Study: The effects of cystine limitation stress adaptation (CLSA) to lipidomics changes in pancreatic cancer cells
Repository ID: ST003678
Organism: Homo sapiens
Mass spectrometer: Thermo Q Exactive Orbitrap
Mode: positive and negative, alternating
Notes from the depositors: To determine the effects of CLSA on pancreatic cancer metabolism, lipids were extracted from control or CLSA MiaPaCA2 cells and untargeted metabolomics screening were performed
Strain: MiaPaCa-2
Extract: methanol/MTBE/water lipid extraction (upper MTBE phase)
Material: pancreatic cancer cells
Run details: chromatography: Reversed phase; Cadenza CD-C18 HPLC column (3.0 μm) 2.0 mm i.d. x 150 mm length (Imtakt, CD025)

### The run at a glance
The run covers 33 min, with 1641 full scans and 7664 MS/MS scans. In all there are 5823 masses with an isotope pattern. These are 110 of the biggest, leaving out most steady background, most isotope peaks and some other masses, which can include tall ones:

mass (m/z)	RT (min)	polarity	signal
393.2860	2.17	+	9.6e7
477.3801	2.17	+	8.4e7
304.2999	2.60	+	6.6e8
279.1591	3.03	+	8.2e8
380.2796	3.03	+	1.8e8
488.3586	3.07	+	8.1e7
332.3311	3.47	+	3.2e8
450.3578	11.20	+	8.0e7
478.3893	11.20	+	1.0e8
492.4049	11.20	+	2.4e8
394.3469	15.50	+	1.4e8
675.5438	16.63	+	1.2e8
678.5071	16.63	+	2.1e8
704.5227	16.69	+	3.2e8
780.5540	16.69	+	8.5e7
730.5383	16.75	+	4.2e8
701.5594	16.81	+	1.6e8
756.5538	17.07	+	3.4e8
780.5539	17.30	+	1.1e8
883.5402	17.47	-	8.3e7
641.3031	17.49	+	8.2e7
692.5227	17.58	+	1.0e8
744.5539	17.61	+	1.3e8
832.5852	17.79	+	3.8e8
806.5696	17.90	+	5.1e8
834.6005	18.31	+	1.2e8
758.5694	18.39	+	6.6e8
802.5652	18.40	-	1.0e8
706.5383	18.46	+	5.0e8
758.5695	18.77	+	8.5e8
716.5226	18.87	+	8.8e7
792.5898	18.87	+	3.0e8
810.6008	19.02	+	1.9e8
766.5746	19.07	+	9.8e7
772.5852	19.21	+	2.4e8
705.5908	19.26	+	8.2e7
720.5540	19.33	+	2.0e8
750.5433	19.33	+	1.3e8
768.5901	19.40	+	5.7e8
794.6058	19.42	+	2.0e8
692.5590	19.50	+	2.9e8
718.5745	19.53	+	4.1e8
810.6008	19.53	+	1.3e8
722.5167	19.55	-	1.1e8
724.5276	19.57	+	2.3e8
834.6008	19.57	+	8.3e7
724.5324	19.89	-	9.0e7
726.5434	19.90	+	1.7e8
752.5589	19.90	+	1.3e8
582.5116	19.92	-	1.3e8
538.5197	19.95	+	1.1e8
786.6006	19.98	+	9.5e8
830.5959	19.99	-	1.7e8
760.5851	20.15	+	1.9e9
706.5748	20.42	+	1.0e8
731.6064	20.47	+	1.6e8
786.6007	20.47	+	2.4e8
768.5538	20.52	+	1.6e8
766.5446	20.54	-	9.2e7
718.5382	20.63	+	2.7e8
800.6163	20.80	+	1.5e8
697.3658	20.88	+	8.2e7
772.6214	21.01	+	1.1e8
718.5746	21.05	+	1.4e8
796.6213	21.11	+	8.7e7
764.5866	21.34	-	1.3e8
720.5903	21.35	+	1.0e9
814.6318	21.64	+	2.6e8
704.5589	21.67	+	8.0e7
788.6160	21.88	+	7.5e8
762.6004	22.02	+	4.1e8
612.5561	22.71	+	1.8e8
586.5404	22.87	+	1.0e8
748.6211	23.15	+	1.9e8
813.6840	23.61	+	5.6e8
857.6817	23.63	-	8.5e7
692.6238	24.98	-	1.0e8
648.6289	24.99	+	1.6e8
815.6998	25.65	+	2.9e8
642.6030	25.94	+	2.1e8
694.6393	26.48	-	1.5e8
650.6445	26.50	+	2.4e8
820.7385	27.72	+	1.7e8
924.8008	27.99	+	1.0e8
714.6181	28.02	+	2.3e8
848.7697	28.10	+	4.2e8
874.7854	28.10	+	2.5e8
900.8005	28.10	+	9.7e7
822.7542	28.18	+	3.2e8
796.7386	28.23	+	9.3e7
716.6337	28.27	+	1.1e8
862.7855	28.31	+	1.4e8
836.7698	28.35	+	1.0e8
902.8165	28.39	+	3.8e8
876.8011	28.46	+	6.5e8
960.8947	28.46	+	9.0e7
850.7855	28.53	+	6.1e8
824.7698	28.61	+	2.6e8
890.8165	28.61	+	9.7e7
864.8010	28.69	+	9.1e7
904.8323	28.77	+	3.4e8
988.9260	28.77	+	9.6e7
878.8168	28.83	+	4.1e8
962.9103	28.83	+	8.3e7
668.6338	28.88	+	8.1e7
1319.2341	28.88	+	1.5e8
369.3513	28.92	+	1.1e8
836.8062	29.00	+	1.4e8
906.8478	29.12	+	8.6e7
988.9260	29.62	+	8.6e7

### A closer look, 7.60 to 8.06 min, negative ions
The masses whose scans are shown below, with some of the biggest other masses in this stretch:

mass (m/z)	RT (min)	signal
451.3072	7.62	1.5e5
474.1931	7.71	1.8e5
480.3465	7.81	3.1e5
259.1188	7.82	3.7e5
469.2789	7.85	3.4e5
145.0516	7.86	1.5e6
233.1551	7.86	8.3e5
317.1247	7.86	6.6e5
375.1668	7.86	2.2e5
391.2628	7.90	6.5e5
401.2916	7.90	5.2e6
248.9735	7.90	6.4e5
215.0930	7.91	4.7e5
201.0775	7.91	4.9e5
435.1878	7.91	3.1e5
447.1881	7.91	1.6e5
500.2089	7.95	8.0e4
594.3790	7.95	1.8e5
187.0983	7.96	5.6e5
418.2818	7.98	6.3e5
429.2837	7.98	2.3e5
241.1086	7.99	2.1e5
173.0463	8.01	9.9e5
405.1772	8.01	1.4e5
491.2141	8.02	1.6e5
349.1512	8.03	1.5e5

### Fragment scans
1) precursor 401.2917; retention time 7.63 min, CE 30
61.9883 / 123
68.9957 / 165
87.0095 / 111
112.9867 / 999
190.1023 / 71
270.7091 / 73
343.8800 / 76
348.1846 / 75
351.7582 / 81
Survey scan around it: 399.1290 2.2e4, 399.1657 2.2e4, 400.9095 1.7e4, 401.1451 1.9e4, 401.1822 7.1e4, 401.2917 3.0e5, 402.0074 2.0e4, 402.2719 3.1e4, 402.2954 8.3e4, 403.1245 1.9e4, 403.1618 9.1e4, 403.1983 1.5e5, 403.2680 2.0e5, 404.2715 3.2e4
Tentative composition C22H41O6-. This scan alone may not settle the call.

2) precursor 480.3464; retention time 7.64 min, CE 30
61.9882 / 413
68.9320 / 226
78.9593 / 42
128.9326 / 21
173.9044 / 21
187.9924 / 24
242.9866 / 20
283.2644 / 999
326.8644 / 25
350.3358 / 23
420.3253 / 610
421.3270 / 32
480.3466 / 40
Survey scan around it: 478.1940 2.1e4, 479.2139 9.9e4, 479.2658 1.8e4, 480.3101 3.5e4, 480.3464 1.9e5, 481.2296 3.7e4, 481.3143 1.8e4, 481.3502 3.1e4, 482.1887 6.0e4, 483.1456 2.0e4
Tentative composition C24H51NO6P-. (p = 0.51).
Peaks:
- m/z 480.3466 C24H51NO6P- (precursor)
- m/z 420.3253 C22H47NO4P-
- m/z 283.2644 C18H35O2-
- m/z 78.9593 O3P-

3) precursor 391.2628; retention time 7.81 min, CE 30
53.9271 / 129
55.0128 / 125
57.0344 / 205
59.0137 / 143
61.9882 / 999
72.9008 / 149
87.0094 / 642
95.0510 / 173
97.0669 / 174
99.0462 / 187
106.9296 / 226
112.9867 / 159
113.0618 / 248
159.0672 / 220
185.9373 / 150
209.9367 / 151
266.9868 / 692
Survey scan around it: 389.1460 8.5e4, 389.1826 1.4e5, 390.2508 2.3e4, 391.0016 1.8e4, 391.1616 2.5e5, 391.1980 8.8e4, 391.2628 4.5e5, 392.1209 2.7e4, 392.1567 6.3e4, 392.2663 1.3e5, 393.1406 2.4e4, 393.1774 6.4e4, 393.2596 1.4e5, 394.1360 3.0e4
Appears at about the same time as scan 1, and the two masses fit one molecule, C21H40O4, as [M+HCOO]- there and [M+Cl]- here. Without that clue: Low-mass fragments fit 95.0510 C6H7O-, 87.0094 C3H3O3-, 59.0137 C2H3O2-, 57.0344 C3H5O-.

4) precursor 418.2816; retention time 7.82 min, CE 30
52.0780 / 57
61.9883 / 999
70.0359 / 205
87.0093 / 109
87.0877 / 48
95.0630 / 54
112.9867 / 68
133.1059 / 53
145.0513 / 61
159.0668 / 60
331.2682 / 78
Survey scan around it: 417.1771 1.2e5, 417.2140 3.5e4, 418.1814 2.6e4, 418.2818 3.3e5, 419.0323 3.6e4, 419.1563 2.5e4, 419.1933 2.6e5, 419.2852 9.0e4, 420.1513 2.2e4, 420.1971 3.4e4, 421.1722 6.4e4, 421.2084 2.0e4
Comes out with scan 1, and together they fit one molecule, C21H40O4, as [M+HCOO]- there and [M+NO3]- here. Going by this scan only: Candidate ion formulas, none certain: C21H40NO7-, score 0.67. Assuming C21H40NO7-: assigned product ions: 159.0668 C7H11O4-, 145.0513 C6H9O4-, 87.0093 C3H3O3-.

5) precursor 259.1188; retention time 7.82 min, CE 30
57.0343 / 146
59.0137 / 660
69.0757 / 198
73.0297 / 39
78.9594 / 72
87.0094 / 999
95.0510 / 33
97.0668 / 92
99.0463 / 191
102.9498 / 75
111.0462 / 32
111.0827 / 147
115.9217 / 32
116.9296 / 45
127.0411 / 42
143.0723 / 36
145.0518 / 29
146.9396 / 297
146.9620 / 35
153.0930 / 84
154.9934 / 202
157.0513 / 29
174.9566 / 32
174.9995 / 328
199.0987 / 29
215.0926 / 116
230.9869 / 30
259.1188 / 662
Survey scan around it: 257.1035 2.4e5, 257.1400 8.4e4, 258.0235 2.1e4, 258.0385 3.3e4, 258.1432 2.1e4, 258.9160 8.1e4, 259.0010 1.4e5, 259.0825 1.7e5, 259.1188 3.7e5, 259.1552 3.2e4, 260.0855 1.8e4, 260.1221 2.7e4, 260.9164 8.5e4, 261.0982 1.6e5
Tentative composition C12H19O6-. (p = 0.82) The spectrum may be mixed.
Peaks:
- m/z 259.1188 C12H19O6- (precursor)
- m/z 215.0926 C10H15O5-
- m/z 153.0930 C9H13O2-
- m/z 127.0411 C6H7O3-
- m/z 97.0668 C6H9O-
- m/z 87.0094 C3H3O3-
- m/z 59.0137 C2H3O2-
- m/z 57.0343 C3H5O-

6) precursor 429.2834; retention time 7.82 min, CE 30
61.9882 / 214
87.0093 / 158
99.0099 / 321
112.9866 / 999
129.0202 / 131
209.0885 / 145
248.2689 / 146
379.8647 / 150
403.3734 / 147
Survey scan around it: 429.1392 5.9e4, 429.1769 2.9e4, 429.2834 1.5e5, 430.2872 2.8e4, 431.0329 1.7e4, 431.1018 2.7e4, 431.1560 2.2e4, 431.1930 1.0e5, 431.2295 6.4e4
Low-mass fragments fit 129.0202 C5H5O4-, 87.0093 C3H3O3-.

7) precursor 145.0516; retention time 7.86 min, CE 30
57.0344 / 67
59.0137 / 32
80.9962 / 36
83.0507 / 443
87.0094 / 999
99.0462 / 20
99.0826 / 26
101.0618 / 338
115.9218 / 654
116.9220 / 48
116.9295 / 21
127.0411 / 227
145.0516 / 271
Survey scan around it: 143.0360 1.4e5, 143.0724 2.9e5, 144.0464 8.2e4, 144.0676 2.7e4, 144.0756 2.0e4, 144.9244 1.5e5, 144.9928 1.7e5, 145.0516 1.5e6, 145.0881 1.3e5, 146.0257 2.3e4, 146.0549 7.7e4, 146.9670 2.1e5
Tentative composition C6H9O4-. (p = 0.90).
Peaks:
- m/z 145.0516 C6H9O4- (precursor)
- m/z 127.0411 C6H7O3-
- m/z 101.0618 C5H9O2-
- m/z 87.0094 C3H3O3-
- m/z 83.0507 C5H7O-
- m/z 57.0344 C3H5O-

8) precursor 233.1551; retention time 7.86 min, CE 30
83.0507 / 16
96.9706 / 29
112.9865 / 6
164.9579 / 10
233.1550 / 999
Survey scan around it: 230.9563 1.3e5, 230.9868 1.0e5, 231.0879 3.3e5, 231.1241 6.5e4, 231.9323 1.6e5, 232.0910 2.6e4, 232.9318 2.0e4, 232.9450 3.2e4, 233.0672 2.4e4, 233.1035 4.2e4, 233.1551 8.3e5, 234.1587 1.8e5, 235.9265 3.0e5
Tentative composition C15H21O2-. This scan alone may not settle the call.

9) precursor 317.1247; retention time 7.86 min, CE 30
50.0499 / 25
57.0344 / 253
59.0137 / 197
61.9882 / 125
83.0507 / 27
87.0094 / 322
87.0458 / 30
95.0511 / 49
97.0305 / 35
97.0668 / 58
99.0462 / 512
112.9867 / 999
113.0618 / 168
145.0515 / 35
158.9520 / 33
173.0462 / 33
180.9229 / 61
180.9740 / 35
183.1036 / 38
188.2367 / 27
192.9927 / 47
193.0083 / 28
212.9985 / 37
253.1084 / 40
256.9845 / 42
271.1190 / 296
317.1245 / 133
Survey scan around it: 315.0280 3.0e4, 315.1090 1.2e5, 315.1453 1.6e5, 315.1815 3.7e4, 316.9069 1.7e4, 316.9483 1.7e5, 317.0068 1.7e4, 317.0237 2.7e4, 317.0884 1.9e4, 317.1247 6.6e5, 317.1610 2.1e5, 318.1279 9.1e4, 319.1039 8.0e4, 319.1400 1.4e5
Tentative composition C14H21O8-. The call may need more than this one scan. (p = 0.83).
Peaks:
- m/z 317.1245 C14H21O8- (precursor)
- m/z 271.1190 C13H19O6-
- m/z 253.1084 C13H17O5-
- m/z 113.0618 C6H9O2-
- m/z 99.0462 C5H7O2-
- m/z 97.0668 C6H9O-
- m/z 95.0511 C6H7O-
- m/z 87.0094 C3H3O3-
- m/z 59.0137 C2H3O2-
- m/z 57.0344 C3H5O-

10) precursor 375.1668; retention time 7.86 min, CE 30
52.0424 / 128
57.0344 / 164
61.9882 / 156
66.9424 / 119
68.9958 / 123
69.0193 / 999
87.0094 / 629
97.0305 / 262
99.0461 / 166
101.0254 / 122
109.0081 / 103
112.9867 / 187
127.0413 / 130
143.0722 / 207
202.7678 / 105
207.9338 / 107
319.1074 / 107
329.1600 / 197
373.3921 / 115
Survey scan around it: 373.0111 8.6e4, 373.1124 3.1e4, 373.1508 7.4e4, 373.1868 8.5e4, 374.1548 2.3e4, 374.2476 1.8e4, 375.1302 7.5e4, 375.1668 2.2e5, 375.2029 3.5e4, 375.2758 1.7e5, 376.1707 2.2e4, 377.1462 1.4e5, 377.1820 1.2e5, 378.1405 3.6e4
Low-mass fragments fit 143.0722 C7H11O3-, 87.0094 C3H3O3-, 57.0344 C3H5O-. The spectrum may be mixed.

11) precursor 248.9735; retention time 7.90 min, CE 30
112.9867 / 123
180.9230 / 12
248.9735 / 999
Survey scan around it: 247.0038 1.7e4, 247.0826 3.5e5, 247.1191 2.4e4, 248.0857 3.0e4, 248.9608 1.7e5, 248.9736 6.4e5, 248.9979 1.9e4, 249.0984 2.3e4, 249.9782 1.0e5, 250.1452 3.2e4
Reads as inorganic or metal-containing ion. (p = 0.80)

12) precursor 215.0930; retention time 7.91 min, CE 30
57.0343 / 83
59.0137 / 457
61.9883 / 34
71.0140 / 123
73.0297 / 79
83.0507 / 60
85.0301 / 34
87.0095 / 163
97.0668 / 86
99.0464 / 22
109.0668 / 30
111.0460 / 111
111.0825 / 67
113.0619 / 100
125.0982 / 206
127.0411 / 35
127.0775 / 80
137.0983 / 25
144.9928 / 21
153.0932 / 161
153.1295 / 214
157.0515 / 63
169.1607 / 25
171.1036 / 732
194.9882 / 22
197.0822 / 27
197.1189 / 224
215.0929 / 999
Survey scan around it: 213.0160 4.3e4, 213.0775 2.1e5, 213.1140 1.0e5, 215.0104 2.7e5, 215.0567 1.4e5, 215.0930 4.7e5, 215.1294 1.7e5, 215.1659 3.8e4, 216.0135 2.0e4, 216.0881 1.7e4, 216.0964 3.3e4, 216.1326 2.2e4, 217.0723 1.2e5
Tentative composition C10H15O5-. (p = 0.84) The spectrum may be mixed.
Peaks:
- m/z 215.0929 C10H15O5- (precursor)
- m/z 171.1036 C9H15O3-
- m/z 157.0515 C7H9O4-
- m/z 153.0932 C9H13O2-
- m/z 127.0775 C7H11O2-
- m/z 127.0411 C6H7O3-
- m/z 125.0982 C8H13O-
- m/z 113.0619 C6H9O2-
- m/z 111.0825 C7H11O-
- m/z 111.0460 C6H7O2-
- m/z 109.0668 C7H9O-
- m/z 97.0668 C6H9O-
- m/z 87.0095 C3H3O3-
- m/z 85.0301 C4H5O2-
- m/z 83.0507 C5H7O-
- m/z 73.0297 C3H5O2-
- m/z 71.0140 C3H3O2-
- m/z 59.0137 C2H3O2-
- m/z 57.0343 C3H5O-

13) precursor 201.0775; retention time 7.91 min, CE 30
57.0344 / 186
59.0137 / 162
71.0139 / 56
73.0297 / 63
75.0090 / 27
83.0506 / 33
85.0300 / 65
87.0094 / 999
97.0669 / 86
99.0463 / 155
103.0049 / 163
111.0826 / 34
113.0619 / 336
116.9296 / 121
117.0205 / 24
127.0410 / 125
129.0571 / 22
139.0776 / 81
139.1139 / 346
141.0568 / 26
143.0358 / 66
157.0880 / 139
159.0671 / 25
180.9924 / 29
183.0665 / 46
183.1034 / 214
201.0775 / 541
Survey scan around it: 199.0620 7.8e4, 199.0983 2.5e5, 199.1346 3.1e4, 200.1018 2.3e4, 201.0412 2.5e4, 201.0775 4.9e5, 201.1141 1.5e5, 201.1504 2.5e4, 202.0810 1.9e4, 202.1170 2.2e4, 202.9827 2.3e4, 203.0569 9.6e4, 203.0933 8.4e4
Tentative composition C9H13O5-. (p = 0.85).
Peaks:
- m/z 201.0775 C9H13O5- (precursor)
- m/z 183.0665 C9H11O4-
- m/z 157.0880 C8H13O3-
- m/z 143.0358 C6H7O4-
- m/z 139.0776 C8H11O2-
- m/z 127.0410 C6H7O3-
- m/z 97.0669 C6H9O-
- m/z 87.0094 C3H3O3-
- m/z 85.0300 C4H5O2-
- m/z 73.0297 C3H5O2-
- m/z 71.0139 C3H3O2-
- m/z 59.0137 C2H3O2-
- m/z 57.0344 C3H5O-

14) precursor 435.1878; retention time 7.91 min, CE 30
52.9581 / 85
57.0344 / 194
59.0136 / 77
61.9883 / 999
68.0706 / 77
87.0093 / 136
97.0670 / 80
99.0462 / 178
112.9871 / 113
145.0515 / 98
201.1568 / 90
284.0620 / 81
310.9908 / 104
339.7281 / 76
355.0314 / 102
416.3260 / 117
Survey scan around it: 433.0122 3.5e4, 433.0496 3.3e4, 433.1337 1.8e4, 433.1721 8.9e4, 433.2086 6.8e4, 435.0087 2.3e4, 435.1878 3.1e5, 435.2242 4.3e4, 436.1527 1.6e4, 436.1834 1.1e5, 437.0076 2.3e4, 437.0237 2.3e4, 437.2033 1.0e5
Low-mass fragments fit 87.0093 C3H3O3-, 59.0136 C2H3O2-, 57.0344 C3H5O-.

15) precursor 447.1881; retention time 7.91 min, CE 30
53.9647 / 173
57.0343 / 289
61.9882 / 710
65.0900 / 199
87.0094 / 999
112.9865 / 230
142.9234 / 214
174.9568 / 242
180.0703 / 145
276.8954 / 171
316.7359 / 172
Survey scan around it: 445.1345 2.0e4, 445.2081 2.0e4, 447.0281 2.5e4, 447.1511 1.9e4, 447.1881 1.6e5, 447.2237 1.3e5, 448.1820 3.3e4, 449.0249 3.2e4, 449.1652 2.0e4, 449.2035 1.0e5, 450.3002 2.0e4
Low-mass fragments fit 87.0094 C3H3O3-, 57.0343 C3H5O-. The spectrum may be mixed.

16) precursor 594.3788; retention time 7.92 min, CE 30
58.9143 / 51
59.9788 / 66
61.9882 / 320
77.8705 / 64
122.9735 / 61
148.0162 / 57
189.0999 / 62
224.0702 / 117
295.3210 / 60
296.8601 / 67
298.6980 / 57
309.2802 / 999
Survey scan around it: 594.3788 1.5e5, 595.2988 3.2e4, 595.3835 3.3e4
Tentative composition C29H57NO9P-. (p = 0.72).
Peaks:
- m/z 309.2802 C20H37O2-
- m/z 224.0702 C7H15NO5P-
- m/z 148.0162 C4H7NO3P-

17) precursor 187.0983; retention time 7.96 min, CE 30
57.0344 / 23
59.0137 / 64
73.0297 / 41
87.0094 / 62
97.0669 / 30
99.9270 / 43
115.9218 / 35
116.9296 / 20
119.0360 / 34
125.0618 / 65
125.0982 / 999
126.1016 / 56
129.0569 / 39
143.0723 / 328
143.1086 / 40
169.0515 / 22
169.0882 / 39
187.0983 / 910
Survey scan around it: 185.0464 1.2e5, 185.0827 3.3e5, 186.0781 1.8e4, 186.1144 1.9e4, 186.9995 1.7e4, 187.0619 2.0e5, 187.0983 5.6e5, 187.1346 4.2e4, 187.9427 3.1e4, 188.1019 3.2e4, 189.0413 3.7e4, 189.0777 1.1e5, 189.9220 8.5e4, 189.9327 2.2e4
Tentative composition C9H15O4-. The call may need more than this one scan. (p = 0.70).
Peaks:
- m/z 187.0983 C9H15O4- (precursor)
- m/z 143.0723 C7H11O3-
- m/z 125.0982 C8H13O-
- m/z 125.0618 C7H9O2-
- m/z 87.0094 C3H3O3-
- m/z 73.0297 C3H5O2-
- m/z 59.0137 C2H3O2-

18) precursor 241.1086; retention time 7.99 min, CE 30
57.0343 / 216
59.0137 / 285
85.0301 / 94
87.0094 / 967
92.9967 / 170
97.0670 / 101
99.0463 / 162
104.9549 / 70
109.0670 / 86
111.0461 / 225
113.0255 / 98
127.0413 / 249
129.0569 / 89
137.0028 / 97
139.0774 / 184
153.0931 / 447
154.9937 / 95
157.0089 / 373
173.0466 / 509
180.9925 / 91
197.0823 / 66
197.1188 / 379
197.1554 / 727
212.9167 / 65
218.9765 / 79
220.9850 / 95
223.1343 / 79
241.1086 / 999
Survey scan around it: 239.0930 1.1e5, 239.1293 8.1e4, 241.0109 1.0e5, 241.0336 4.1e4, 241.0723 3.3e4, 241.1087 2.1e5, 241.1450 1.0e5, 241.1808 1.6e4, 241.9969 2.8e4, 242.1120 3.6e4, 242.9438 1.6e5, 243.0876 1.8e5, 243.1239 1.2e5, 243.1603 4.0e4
Tentative composition C12H17O5-. This ion alone may not settle the call. (p = 0.77) The spectrum may be mixed.
Peaks:
- m/z 241.1086 C12H17O5- (precursor)
- m/z 197.1188 C11H17O3-
- m/z 197.0823 C10H13O4-
- m/z 173.0466 C7H9O5-
- m/z 153.0931 C9H13O2-
- m/z 139.0774 C8H11O2-
- m/z 113.0255 C5H5O3-
- m/z 111.0461 C6H7O2-
- m/z 109.0670 C7H9O-
- m/z 97.0670 C6H9O-
- m/z 87.0094 C3H3O3-
- m/z 85.0301 C4H5O2-
- m/z 59.0137 C2H3O2-
- m/z 57.0343 C3H5O-

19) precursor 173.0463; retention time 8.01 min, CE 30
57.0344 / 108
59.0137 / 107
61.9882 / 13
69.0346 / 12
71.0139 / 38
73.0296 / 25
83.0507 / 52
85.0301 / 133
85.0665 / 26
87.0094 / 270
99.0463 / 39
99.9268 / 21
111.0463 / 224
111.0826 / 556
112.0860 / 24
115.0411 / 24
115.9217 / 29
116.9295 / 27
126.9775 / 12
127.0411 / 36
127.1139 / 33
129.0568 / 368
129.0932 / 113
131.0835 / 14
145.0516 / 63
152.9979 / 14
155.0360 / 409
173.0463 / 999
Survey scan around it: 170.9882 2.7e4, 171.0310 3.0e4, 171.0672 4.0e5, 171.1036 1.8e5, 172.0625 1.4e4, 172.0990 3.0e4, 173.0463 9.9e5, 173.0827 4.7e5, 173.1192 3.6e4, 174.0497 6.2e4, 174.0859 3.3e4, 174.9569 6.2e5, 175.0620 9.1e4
The ion is C7H9O5-. (p = 0.91).
Peaks:
- m/z 173.0463 C7H9O5- (precursor)
- m/z 155.0360 C7H7O4-
- m/z 145.0516 C6H9O4-
- m/z 129.0568 C6H9O3-
- m/z 127.0411 C6H7O3-
- m/z 115.0411 C5H7O3-
- m/z 111.0463 C6H7O2-
- m/z 87.0094 C3H3O3-
- m/z 85.0665 C5H9O-
- m/z 85.0301 C4H5O2-
- m/z 83.0507 C5H7O-
- m/z 73.0296 C3H5O2-
- m/z 71.0139 C3H3O2-
- m/z 59.0137 C2H3O2-
- m/z 57.0344 C3H5O-

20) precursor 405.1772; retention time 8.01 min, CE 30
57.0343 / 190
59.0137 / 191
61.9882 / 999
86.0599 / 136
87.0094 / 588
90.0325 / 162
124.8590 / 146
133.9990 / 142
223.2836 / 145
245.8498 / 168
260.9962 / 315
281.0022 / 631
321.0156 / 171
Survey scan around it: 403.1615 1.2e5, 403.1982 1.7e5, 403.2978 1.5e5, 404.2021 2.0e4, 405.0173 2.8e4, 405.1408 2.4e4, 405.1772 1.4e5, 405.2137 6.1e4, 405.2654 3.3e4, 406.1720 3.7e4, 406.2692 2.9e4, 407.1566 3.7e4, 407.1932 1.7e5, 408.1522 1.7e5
Low-mass fragments fit 87.0094 C3H3O3-, 59.0137 C2H3O2-, 57.0343 C3H5O-. The spectrum may be mixed.

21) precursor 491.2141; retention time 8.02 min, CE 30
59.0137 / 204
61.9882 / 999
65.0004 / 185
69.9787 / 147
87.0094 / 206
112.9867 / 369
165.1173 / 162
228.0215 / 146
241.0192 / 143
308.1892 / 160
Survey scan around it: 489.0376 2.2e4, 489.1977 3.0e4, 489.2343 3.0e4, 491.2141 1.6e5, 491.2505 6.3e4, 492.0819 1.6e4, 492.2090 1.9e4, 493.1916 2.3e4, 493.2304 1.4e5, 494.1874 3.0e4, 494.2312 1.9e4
Low-mass fragments fit 87.0094 C3H3O3-, 59.0137 C2H3O2-.

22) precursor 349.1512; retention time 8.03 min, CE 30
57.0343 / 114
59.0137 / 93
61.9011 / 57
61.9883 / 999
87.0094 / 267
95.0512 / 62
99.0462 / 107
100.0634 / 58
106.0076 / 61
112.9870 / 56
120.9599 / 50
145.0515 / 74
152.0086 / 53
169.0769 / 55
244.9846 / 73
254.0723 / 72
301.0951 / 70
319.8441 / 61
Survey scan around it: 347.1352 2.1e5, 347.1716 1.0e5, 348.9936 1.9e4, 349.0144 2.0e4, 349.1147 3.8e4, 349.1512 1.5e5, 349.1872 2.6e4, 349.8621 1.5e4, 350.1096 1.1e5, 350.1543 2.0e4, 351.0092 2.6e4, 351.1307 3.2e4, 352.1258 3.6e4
Low-mass fragments fit 87.0094 C3H3O3-, 59.0137 C2H3O2-, 57.0343 C3H5O-.

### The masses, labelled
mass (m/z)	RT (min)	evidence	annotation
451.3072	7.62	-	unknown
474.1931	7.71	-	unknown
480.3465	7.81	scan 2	tentatively C24H51NO6P-
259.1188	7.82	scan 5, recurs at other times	tentatively C12H19O6- (the spectrum may be mixed) (perhaps background, or a peak's tail)
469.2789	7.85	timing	probably [M+HCOO+HCOONa]- of the molecule that gives 401.2916 (tentatively C21H40O4)
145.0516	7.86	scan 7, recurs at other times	tentatively C6H9O4- (perhaps background, or a peak's tail)
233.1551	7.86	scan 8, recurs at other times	tentatively C15H21O2- (perhaps background, or a peak's tail)
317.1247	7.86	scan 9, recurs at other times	tentatively C14H21O8- (perhaps background, or a peak's tail)
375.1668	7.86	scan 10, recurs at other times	unknown (perhaps background, or a peak's tail)
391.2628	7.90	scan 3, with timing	probably [M+Cl]- of the molecule that gives 401.2916 (tentatively C21H40O4)
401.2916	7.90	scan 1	tentatively C22H41O6-, which with 391.2628, 418.2818 and 469.2789 fits [M+HCOO]- of C21H40O4
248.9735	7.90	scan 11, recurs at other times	probably an inorganic or metal-containing ion (perhaps background, or a peak's tail)
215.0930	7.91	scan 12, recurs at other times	tentatively C10H15O5- (the spectrum may be mixed) (perhaps background, or a peak's tail)
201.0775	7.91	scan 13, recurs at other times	tentatively C9H13O5- (perhaps background, or a peak's tail)
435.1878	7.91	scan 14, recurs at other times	unknown (perhaps background, or a peak's tail)
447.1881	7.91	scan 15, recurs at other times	unknown (perhaps background, or a peak's tail)
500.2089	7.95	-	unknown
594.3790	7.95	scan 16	tentatively C29H57NO9P-
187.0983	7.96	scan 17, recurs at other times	tentatively C9H15O4- (perhaps background, or a peak's tail)
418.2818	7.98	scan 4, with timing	probably [M+NO3]- of the molecule that gives 401.2916 (tentatively C21H40O4)
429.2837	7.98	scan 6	unknown
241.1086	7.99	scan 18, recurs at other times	tentatively C12H17O5- (the spectrum may be mixed) (perhaps background, or a peak's tail)
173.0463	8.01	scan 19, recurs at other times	C7H9O5- (perhaps background, or a peak's tail)
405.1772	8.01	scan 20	unknown
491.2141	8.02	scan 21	unknown
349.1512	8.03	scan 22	unknown

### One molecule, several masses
- At 7.90 min, 4 masses probably come from one molecule, C21H40O4: 401.2916 [M+HCOO]-, 391.2628 [M+Cl]-, 418.2818 [M+NO3]- and 469.2789 [M+HCOO+HCOONa]-.